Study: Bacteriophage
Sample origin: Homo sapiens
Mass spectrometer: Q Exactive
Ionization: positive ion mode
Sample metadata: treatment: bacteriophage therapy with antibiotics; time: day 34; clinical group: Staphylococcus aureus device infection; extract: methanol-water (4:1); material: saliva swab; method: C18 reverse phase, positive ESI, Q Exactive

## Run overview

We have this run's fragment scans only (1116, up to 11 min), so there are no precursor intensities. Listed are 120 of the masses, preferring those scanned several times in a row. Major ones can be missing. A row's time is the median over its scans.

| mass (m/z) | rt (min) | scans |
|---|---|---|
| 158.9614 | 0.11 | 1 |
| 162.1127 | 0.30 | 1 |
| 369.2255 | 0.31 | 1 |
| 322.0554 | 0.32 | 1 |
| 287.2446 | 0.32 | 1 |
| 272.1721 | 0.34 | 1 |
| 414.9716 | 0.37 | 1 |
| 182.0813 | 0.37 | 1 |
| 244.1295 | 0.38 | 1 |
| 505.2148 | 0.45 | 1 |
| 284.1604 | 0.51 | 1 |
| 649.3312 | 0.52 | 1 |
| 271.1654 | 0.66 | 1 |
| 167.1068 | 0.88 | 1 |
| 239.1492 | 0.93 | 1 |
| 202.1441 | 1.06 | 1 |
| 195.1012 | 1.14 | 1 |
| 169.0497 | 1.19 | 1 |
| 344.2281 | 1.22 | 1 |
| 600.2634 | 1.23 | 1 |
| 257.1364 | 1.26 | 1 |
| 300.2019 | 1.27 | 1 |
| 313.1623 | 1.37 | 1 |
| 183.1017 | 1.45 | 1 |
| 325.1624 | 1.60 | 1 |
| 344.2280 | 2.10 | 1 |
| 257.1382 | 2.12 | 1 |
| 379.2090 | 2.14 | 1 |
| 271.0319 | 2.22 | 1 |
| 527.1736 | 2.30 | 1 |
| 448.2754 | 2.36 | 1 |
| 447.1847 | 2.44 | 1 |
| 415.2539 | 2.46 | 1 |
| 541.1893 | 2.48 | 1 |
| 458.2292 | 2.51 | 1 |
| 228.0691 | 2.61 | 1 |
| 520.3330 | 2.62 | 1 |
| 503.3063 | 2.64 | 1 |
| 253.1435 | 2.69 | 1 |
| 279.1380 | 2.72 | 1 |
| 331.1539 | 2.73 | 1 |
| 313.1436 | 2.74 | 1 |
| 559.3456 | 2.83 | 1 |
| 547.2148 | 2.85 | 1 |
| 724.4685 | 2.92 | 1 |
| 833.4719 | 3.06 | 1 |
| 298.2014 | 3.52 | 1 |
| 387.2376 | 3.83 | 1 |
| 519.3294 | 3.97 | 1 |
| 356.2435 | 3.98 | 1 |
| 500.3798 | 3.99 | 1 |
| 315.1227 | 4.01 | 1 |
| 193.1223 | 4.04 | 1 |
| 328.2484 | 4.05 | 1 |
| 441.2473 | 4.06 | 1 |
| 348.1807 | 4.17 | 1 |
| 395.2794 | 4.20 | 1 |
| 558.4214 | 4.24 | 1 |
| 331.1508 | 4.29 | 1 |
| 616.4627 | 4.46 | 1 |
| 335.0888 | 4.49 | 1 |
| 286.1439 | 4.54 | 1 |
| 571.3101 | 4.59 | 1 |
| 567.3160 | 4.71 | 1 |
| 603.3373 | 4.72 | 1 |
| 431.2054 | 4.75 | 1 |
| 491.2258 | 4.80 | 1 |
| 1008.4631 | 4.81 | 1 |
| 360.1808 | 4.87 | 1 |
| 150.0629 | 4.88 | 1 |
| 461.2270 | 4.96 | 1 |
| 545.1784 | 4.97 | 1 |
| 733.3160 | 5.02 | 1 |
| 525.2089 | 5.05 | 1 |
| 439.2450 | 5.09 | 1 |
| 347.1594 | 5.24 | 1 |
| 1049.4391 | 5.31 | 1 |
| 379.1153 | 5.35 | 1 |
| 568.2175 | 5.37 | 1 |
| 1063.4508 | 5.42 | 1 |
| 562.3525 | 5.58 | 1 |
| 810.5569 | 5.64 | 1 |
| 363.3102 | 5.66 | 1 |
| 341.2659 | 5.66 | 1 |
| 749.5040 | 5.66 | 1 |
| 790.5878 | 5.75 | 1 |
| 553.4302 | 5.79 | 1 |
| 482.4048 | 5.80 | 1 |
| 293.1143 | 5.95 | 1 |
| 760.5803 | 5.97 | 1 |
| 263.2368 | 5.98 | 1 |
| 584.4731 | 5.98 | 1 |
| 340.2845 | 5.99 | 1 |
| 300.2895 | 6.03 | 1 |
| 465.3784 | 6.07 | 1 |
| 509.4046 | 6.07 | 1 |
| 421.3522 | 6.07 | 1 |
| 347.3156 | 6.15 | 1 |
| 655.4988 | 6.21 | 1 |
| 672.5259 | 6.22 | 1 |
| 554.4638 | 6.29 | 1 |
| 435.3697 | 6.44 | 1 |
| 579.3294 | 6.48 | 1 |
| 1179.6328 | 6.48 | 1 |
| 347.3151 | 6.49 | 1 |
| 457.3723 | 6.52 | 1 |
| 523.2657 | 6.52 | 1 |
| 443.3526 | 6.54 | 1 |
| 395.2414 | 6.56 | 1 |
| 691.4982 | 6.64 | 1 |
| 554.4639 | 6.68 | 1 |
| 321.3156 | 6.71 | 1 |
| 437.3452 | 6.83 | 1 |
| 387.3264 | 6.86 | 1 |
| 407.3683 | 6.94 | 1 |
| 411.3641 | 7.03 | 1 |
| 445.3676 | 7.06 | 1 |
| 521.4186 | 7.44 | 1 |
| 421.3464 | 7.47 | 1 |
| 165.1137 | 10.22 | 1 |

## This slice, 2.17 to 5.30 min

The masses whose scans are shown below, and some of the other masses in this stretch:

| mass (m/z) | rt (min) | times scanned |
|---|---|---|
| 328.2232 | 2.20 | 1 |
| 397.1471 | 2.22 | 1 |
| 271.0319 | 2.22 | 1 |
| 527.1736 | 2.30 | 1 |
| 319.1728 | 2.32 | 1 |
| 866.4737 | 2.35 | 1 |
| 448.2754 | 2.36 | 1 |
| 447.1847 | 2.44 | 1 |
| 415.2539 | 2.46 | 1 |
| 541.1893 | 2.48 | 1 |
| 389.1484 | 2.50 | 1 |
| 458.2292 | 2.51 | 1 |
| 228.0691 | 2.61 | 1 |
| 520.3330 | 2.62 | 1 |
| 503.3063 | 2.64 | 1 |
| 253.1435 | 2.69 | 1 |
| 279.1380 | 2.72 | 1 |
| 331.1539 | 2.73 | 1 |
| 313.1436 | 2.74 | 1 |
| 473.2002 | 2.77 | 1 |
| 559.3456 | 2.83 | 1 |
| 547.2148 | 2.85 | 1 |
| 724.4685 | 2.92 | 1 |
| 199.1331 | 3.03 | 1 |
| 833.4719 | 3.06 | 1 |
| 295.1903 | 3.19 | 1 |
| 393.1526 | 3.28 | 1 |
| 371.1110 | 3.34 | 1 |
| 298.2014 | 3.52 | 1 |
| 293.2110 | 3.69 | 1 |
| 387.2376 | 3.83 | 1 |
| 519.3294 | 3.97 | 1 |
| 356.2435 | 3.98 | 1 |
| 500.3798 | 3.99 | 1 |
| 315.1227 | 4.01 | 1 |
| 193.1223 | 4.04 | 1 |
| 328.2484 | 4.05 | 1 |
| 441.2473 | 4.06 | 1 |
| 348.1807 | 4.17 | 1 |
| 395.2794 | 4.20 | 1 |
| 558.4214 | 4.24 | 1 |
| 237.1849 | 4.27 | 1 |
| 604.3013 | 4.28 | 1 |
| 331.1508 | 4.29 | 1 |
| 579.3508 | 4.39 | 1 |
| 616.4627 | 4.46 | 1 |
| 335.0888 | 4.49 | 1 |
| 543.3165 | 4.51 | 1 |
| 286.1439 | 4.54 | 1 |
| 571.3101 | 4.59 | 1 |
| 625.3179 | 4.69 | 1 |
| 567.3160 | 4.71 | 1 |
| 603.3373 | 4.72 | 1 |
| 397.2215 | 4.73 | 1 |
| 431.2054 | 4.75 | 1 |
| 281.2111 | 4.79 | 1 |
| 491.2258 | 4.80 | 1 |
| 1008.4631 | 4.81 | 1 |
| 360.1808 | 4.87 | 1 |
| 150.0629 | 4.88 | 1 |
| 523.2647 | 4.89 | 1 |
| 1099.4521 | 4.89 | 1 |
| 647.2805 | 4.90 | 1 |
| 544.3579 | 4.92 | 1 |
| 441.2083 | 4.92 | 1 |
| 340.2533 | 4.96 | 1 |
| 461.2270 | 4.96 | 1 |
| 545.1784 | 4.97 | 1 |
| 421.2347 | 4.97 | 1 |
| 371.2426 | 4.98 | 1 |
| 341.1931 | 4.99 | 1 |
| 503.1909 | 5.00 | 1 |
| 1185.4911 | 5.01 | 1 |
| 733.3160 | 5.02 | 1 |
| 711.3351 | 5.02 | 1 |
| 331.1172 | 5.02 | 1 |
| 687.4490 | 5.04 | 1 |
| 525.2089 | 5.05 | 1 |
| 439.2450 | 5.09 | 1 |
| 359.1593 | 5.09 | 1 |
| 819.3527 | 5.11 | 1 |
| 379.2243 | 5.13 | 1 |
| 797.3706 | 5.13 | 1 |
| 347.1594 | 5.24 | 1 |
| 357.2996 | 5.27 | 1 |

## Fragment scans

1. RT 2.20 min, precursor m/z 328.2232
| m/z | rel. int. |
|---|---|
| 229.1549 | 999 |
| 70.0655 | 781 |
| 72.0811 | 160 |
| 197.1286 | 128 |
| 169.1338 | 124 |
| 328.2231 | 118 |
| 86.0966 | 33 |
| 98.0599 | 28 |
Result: Peaks explained: 229.1549 C11H21N2O3+, 197.1286 C10H17N2O2+, 72.0811 C4H10N+, 70.0655 C4H8N+. Tentatively Diprotin B, CC(C)CC(NC(=O)C1CCCN1C(=O)C(N)C(C)C)C(=O)O or a related isomer (C16H29N3O4, [M+H]+). Class: Carboxylic acids and derivatives.
Chance of each structure for C16H29N3O4 [M+H]+:
- 30% Diprotin B, CC(C)CC(NC(=O)C1CCCN1C(=O)C(N)C(C)C)C(=O)O
- 11% CCC(C)C(NC(=O)C1CCCN1C(=O)C(N)C(C)C)C(=O)O
- 59% other

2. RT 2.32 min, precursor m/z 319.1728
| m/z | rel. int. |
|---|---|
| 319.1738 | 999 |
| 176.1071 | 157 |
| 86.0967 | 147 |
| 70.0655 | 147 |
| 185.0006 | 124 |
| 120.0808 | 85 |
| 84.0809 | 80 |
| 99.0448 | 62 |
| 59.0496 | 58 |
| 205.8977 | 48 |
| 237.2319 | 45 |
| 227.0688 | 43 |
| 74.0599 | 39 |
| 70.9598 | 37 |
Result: Low-mass fragments fit 120.0808 C8H10N+, 99.0448 C5H7O2+, 86.0967 C5H12N+, 84.0809 C5H10N+, 70.0655 C4H8N+. Formula: undetermined. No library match.

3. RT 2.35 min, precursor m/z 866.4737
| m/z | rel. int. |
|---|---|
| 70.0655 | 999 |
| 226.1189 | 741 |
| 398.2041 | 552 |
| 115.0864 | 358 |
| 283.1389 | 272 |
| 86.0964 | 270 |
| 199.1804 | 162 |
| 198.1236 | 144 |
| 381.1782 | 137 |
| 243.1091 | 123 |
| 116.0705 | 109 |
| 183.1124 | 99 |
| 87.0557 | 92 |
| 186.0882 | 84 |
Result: Low-mass fragments fit 116.0705 C5H10NO2+, 115.0864 C5H11N2O+, 87.0557 C3H7N2O+, 86.0964 C5H12N+, 70.0655 C4H8N+. Formula: undetermined. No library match.

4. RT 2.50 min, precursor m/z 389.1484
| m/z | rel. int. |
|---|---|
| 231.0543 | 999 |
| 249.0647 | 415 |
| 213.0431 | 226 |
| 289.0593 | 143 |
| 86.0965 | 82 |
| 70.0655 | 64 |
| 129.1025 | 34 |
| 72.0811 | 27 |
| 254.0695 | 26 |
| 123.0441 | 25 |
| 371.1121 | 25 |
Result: Low-mass fragments fit 86.0965 C5H12N+, 70.0655 C4H8N+. Formula: undetermined. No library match.

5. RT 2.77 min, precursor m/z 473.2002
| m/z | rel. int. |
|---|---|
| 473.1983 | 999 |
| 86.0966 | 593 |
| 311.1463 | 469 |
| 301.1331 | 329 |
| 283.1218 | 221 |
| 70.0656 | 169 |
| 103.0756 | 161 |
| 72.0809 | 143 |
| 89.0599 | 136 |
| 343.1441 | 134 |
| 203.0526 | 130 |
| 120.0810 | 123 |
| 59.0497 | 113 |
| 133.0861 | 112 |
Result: Precursor loses C6H10O5 to 311.1463. Low-mass fragments fit 103.0756 C5H11O2+, 89.0599 C4H9O2+, 86.0966 C5H12N+, 72.0809 C4H10N+, 70.0656 C4H8N+. Formula: undetermined. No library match.

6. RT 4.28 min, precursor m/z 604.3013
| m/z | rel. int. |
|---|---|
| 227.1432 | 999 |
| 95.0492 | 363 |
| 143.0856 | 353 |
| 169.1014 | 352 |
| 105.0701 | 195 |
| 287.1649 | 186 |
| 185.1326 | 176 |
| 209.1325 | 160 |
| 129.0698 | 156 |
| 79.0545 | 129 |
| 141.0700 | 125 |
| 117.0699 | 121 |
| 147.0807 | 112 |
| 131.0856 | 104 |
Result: Low-mass fragments fit 169.1014 C13H13+, 143.0856 C11H11+, 129.0698 C10H9+, 105.0701 C8H9+, 95.0492 C6H7O+. Ranked ion formulas (unconfirmed): C34H42N3O7+ 0.09. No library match.

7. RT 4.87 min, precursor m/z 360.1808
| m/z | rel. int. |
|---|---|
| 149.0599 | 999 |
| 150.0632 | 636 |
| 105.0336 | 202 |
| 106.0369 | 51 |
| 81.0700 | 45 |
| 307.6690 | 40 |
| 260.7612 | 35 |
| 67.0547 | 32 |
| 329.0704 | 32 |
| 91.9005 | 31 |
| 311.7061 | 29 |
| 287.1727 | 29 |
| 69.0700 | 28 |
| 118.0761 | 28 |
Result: Fragments: 149.0599 C9H9O2+, 105.0336 C7H5O+, 81.0700 C6H9+. Tentative composition C20H26NO5+.

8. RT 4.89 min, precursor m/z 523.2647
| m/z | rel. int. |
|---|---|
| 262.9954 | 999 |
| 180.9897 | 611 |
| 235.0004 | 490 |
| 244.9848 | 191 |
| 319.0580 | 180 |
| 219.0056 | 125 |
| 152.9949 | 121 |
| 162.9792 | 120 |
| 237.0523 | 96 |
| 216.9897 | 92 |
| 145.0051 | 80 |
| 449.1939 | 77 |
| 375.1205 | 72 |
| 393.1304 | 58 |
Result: Tentative composition C24H44O10P+.
Chance of each structure for C24H43O10P [M+H]+:
- 22% CCCCOC(=O)CC(C(=O)OCCCC)P(=O)(O)C(CC(=O)OCCCC)C(=O)OCCCC (in silico)
- 78% other

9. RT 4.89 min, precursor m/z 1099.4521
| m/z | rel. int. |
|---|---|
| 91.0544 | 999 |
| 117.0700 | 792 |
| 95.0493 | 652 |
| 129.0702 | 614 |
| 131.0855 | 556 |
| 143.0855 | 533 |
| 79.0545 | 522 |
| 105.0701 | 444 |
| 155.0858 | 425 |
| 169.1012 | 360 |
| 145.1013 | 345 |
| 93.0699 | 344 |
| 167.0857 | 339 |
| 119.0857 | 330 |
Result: Low-mass fragments fit 131.0855 C10H11+, 129.0702 C10H9+, 117.0700 C9H9+, 95.0493 C6H7O+, 91.0544 C7H7+. Formula: undetermined. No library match.

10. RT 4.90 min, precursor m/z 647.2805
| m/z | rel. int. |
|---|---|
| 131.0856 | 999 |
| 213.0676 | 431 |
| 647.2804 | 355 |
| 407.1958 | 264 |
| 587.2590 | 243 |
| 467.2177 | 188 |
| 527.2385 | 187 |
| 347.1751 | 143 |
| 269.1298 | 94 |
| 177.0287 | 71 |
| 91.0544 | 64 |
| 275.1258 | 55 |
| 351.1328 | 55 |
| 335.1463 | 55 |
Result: Precursor loses C2H4O2 to 587.2590, C6H12O6 to 467.2177. Low-mass fragments fit 131.0856 C10H11+, 91.0544 C7H7+. Formula: undetermined. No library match.

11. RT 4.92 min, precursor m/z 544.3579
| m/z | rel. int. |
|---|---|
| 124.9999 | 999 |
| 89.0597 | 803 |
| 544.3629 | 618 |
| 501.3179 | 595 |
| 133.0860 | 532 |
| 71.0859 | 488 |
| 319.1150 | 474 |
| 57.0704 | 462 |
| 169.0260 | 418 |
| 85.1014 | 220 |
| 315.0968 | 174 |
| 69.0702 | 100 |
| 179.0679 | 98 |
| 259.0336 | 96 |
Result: Low-mass fragments fit 133.0860 C6H13O3+, 89.0597 C4H9O2+, 85.1014 C6H13+, 71.0859 C5H11+, 57.0704 C4H9+. Formula: undetermined. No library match.

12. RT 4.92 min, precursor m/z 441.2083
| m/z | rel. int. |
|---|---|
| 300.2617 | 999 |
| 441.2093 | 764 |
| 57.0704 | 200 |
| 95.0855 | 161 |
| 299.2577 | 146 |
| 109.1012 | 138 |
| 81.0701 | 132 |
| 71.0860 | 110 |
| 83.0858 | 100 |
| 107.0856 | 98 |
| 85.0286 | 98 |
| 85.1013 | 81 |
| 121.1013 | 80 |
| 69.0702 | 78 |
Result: Tentative composition C20H34NaO9+. This scan alone may not settle the call.

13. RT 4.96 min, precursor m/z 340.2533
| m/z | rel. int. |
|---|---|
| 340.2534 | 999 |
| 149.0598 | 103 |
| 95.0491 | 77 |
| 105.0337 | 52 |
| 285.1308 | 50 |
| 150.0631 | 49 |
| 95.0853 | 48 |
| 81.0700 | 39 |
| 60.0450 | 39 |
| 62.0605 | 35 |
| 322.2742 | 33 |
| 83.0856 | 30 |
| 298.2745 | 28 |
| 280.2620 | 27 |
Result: Low-mass fragments fit 95.0853 C7H11+, 95.0491 C6H7O+, 81.0700 C6H9+, 62.0605 C2H8NO+, 60.0450 C2H6NO+. Formula: undetermined. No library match.

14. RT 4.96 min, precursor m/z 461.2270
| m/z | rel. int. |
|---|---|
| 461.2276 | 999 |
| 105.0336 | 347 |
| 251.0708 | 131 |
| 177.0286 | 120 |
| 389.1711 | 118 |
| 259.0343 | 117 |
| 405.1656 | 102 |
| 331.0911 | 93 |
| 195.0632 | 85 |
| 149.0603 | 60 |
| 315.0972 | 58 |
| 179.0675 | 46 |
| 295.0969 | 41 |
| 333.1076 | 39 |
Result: Precursor loses C4H8 to 405.1656. Formula: undetermined. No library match.

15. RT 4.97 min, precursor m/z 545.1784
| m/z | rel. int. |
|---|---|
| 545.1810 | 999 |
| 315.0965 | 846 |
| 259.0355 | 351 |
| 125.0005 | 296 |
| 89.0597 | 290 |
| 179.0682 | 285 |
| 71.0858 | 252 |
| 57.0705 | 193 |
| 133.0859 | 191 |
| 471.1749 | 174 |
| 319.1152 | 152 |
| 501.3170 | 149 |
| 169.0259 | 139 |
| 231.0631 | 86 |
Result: Tentative composition C27H33N2O6S2+. The call may need more than this one scan.

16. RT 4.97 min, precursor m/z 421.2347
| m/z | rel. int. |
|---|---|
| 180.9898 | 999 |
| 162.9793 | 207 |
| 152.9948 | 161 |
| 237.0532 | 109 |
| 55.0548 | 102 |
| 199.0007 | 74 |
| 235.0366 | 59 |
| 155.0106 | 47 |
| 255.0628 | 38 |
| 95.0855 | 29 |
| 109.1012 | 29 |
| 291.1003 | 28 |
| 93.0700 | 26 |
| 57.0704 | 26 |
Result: Low-mass fragments fit 55.0548 C4H7+. Ranked ion formulas (unconfirmed): C20H38O7P+ 0.29. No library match.

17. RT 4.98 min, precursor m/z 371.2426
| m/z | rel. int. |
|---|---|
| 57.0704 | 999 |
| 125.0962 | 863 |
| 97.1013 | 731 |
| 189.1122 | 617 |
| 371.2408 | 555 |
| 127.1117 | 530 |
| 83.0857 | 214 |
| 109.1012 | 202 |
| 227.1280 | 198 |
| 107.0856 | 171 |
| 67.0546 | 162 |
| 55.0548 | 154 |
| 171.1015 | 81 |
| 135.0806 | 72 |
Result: Low-mass fragments fit 127.1117 C8H15O+, 125.0962 C8H13O+, 97.1013 C7H13+, 83.0857 C6H11+, 57.0704 C4H9+. Ranked ion formulas (unconfirmed): C20H35O6+ 0.86. Top candidate: [M+H]+ of C20H34O6. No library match.

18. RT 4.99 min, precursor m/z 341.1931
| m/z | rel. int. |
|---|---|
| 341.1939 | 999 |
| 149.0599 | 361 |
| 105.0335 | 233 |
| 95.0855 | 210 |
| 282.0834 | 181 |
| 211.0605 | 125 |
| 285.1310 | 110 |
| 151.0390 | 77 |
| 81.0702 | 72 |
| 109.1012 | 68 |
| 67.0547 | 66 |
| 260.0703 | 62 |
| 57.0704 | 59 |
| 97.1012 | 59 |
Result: Precursor loses C4H8 to 285.1310. Low-mass fragments fit 109.1012 C8H13+, 95.0855 C7H11+, 81.0702 C6H9+, 67.0547 C5H7+, 57.0704 C4H9+. Ranked ion formulas (unconfirmed): C16H30NaO6+ 0.11. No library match.

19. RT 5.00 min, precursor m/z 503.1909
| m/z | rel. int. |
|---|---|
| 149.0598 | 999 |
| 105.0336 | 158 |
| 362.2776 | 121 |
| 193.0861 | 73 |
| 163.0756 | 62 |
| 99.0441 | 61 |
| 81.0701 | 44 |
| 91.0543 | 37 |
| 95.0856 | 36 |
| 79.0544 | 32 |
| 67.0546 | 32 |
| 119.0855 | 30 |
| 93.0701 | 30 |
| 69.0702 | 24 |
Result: Likely formula C26H30O10 ([M+H]+, ion C26H31O10+). This scan alone may not settle the call.
Chance of each structure for C26H30O10 [M+H]+:
- 12% O=C(CCC(=O)OCCOCCOC(=O)c1ccccc1)OCCOCCOC(=O)c1ccccc1 (in silico)
- 88% other

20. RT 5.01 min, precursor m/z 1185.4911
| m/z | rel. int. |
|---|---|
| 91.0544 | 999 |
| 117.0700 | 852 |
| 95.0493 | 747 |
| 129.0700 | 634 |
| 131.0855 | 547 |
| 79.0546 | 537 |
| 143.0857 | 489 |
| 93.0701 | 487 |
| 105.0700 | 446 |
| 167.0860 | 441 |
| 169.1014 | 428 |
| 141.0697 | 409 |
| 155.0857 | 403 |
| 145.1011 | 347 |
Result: Low-mass fragments fit 131.0855 C10H11+, 129.0700 C10H9+, 117.0700 C9H9+, 95.0493 C6H7O+, 91.0544 C7H7+. Formula: undetermined. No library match.

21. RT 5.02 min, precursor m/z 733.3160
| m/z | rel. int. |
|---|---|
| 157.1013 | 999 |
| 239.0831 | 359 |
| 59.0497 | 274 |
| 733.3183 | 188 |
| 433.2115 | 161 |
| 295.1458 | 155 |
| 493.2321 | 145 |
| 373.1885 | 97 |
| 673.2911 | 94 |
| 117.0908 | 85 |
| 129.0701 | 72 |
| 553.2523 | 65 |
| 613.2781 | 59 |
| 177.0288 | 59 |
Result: Low-mass fragments fit 157.1013 C12H13+, 129.0701 C10H9+, 59.0497 C3H7O+. Formula: undetermined. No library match.

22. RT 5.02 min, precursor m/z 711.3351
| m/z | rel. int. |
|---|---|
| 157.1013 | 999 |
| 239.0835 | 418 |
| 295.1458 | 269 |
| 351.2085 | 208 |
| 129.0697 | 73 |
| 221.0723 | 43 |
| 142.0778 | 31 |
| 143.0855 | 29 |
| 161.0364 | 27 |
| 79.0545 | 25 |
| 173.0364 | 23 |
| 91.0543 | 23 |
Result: Low-mass fragments fit 157.1013 C12H13+, 129.0697 C10H9+. Ranked ion formulas (unconfirmed): C32H56O15P+ 0.26; C37H52NaO12+ 0.12. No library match.

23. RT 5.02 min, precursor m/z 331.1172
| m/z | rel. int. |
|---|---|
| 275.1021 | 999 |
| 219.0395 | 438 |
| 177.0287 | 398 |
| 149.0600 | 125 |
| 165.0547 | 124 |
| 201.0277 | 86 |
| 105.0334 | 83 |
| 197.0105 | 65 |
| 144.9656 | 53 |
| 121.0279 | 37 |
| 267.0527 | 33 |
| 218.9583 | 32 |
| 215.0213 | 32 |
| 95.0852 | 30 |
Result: Tentative composition C18H19O6+. This scan alone may not settle the call.

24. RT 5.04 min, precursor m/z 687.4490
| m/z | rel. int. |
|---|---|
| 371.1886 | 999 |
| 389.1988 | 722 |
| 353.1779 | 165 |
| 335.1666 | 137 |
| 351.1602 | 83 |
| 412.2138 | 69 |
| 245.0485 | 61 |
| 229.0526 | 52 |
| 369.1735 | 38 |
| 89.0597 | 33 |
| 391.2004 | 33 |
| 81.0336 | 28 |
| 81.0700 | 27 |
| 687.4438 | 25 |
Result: Ranked ion formulas (unconfirmed): C37H67O9S+ 0.08. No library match.

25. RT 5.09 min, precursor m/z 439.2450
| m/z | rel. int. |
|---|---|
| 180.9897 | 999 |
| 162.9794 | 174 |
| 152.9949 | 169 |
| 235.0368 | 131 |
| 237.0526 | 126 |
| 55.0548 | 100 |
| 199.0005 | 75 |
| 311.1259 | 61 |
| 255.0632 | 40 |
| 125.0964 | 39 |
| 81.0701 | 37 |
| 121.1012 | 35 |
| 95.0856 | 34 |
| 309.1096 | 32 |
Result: Likely formula C20H39O8P ([M+H]+, ion C20H40O8P+).
Chance of each structure for C20H39O8P [M+H]+:
- 12% CCCCOC(=O)C(CC(=O)OCCCCO)P(=O)(OCCCC)OCCCC (in silico)
- 3% CCCCOC(=O)C(CC(=O)OCC(O)CC)P(=O)(OCCCC)OCCCC (in silico)
- 85% other

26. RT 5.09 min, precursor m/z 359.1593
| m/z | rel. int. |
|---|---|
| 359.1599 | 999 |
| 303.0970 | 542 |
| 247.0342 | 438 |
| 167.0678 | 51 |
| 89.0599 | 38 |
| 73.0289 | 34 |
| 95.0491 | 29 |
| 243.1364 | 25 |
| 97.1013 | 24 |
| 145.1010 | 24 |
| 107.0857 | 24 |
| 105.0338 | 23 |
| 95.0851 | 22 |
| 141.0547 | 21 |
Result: Precursor loses C4H8 to 303.0970. Tentative composition C15H29NaO6P+. This scan alone may not settle the call.
Chance of each structure for C15H29O6P [M+Na]+:
- 17% CC(C)(C)OP(=O)(CCCC(=O)OCC1CO1)OC(C)(C)C
- 4% CC(CC(=O)OCC1CO1)P(=O)(OC(C)(C)C)OC(C)(C)C
- 79% other

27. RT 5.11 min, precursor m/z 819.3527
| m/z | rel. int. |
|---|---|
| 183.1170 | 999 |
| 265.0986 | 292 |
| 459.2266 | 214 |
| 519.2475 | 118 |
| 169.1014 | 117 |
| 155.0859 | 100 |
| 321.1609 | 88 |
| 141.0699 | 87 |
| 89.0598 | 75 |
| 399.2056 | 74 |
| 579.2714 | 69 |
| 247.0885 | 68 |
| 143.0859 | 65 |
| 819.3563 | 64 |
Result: Low-mass fragments fit 169.1014 C13H13+, 155.0859 C12H11+, 143.0859 C11H11+, 141.0699 C11H9+, 89.0598 C4H9O2+. Formula: undetermined. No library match.

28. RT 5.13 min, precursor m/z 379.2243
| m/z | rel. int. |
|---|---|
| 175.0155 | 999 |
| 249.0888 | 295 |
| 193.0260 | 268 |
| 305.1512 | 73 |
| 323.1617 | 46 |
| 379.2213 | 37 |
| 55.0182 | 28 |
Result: Ranked ion formulas (unconfirmed): C18H36O6P+ 0.66; C23H32NaO3+ 0.11. Top candidate: [M+H]+ of C18H35O6P. Under C18H36O6P+: peaks explained: 323.1617 C14H28O6P+, 305.1512 C14H26O5P+, 249.0888 C10H18O5P+, 193.0260 C6H10O5P+, 175.0155 C6H8O4P+. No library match.

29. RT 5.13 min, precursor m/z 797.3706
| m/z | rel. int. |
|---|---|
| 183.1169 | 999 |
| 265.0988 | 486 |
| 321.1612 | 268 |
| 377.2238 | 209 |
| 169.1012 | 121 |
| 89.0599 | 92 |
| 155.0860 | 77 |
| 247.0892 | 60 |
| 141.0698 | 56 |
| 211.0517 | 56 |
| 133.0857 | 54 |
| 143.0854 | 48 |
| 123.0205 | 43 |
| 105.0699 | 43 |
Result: Low-mass fragments fit 169.1012 C13H13+, 155.0860 C12H11+, 141.0698 C11H9+, 89.0599 C4H9O2+. Formula: undetermined. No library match.

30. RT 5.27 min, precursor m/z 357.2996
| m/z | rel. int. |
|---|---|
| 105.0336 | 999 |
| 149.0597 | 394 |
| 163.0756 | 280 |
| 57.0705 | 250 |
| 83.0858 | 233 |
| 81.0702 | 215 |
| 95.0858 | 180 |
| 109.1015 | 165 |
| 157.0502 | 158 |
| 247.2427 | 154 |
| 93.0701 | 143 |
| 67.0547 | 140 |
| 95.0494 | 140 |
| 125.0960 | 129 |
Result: Peaks explained: 109.1015 C8H13+, 105.0336 C7H5O+, 95.0858 C7H11+, 83.0858 C6H11+, 81.0702 C6H9+, 57.0705 C4H9+. Likely formula C21H40O4 ([M+H]+, ion C21H41O4+).

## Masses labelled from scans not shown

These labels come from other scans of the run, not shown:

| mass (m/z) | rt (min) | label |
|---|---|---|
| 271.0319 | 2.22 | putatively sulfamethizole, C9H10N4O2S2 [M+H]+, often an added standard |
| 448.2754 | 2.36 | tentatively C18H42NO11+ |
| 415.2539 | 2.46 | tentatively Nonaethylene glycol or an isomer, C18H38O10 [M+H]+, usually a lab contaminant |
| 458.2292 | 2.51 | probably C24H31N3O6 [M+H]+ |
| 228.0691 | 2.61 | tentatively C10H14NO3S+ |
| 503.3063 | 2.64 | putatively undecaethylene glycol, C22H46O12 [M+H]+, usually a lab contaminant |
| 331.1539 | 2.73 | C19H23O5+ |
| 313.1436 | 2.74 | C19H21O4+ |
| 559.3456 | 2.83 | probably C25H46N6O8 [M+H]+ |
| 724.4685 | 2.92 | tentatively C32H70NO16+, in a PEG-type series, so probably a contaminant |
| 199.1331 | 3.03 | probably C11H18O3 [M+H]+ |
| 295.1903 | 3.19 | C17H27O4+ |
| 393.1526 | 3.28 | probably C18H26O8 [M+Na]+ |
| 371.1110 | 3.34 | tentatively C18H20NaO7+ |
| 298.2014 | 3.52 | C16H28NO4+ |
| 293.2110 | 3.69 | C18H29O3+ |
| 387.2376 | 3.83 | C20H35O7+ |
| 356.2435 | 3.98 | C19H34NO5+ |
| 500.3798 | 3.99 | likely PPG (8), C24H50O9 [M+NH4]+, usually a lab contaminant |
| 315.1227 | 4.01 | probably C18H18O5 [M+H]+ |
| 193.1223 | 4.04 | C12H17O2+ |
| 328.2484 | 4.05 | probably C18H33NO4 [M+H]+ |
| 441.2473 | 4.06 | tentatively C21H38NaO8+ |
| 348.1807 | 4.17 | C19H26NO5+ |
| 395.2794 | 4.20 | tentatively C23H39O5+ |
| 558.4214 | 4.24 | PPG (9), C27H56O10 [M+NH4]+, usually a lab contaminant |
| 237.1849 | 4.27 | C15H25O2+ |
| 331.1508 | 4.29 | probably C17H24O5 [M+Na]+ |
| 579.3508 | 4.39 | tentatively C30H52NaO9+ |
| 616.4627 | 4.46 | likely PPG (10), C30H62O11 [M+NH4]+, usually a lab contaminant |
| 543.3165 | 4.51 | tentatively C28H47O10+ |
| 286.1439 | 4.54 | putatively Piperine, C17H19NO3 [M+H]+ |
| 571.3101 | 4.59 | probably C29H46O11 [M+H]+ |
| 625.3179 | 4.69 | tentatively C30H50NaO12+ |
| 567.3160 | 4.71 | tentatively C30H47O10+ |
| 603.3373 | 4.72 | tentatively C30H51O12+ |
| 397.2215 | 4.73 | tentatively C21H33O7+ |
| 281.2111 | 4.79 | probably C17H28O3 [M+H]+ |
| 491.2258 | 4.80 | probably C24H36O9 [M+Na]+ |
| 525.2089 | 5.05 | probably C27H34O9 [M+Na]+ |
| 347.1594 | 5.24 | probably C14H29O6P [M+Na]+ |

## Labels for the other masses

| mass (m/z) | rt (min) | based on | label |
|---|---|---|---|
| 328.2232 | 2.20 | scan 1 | tentatively Diprotin B or an isomer, C16H29N3O4 [M+H]+ |
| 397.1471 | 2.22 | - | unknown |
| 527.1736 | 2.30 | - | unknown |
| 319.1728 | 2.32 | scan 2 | unknown |
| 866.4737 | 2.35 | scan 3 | unknown |
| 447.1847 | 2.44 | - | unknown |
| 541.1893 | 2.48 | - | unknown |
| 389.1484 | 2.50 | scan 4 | unknown |
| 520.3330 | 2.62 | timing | probably [M+NH4]+ of the molecule that gives 503.3063 (putatively undecaethylene glycol), usually a lab contaminant |
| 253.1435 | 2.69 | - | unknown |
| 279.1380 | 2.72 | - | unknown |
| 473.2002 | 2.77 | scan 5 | unknown |
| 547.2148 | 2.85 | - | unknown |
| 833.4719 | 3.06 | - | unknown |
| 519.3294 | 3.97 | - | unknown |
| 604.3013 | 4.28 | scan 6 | unknown |
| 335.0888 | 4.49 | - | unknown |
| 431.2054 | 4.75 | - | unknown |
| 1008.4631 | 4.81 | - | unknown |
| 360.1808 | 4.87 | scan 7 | tentatively C20H26NO5+ |
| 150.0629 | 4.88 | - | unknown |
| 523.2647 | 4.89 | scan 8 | tentatively C24H44O10P+ |
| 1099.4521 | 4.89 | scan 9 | unknown |
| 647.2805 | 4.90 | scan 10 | unknown |
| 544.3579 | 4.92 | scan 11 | unknown |
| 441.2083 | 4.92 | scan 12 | tentatively C20H34NaO9+ |
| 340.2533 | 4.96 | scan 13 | unknown |
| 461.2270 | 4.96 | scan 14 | unknown |
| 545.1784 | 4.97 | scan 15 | tentatively C27H33N2O6S2+ |
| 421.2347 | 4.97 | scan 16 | unknown |
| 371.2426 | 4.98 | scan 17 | unknown |
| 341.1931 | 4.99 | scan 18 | unknown |
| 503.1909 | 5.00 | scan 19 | probably C26H30O10 [M+H]+ |
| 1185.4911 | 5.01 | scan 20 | unknown |
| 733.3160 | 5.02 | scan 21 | unknown |
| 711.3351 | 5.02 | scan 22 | unknown |
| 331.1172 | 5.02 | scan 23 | tentatively C18H19O6+ |
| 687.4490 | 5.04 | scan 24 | unknown |
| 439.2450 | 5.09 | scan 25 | probably C20H39O8P [M+H]+ |
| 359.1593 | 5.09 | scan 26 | tentatively C15H29NaO6P+ |
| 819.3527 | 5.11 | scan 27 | unknown |
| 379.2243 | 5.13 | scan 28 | unknown |
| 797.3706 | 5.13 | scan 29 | unknown |
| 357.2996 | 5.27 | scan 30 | probably C21H40O4 [M+H]+ |

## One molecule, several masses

- At 2.64 min, 2 masses probably come from one molecule, putatively undecaethylene glycol (C22H46O12), usually a lab contaminant: 503.3063 [M+H]+ and 520.3330 [M+NH4]+.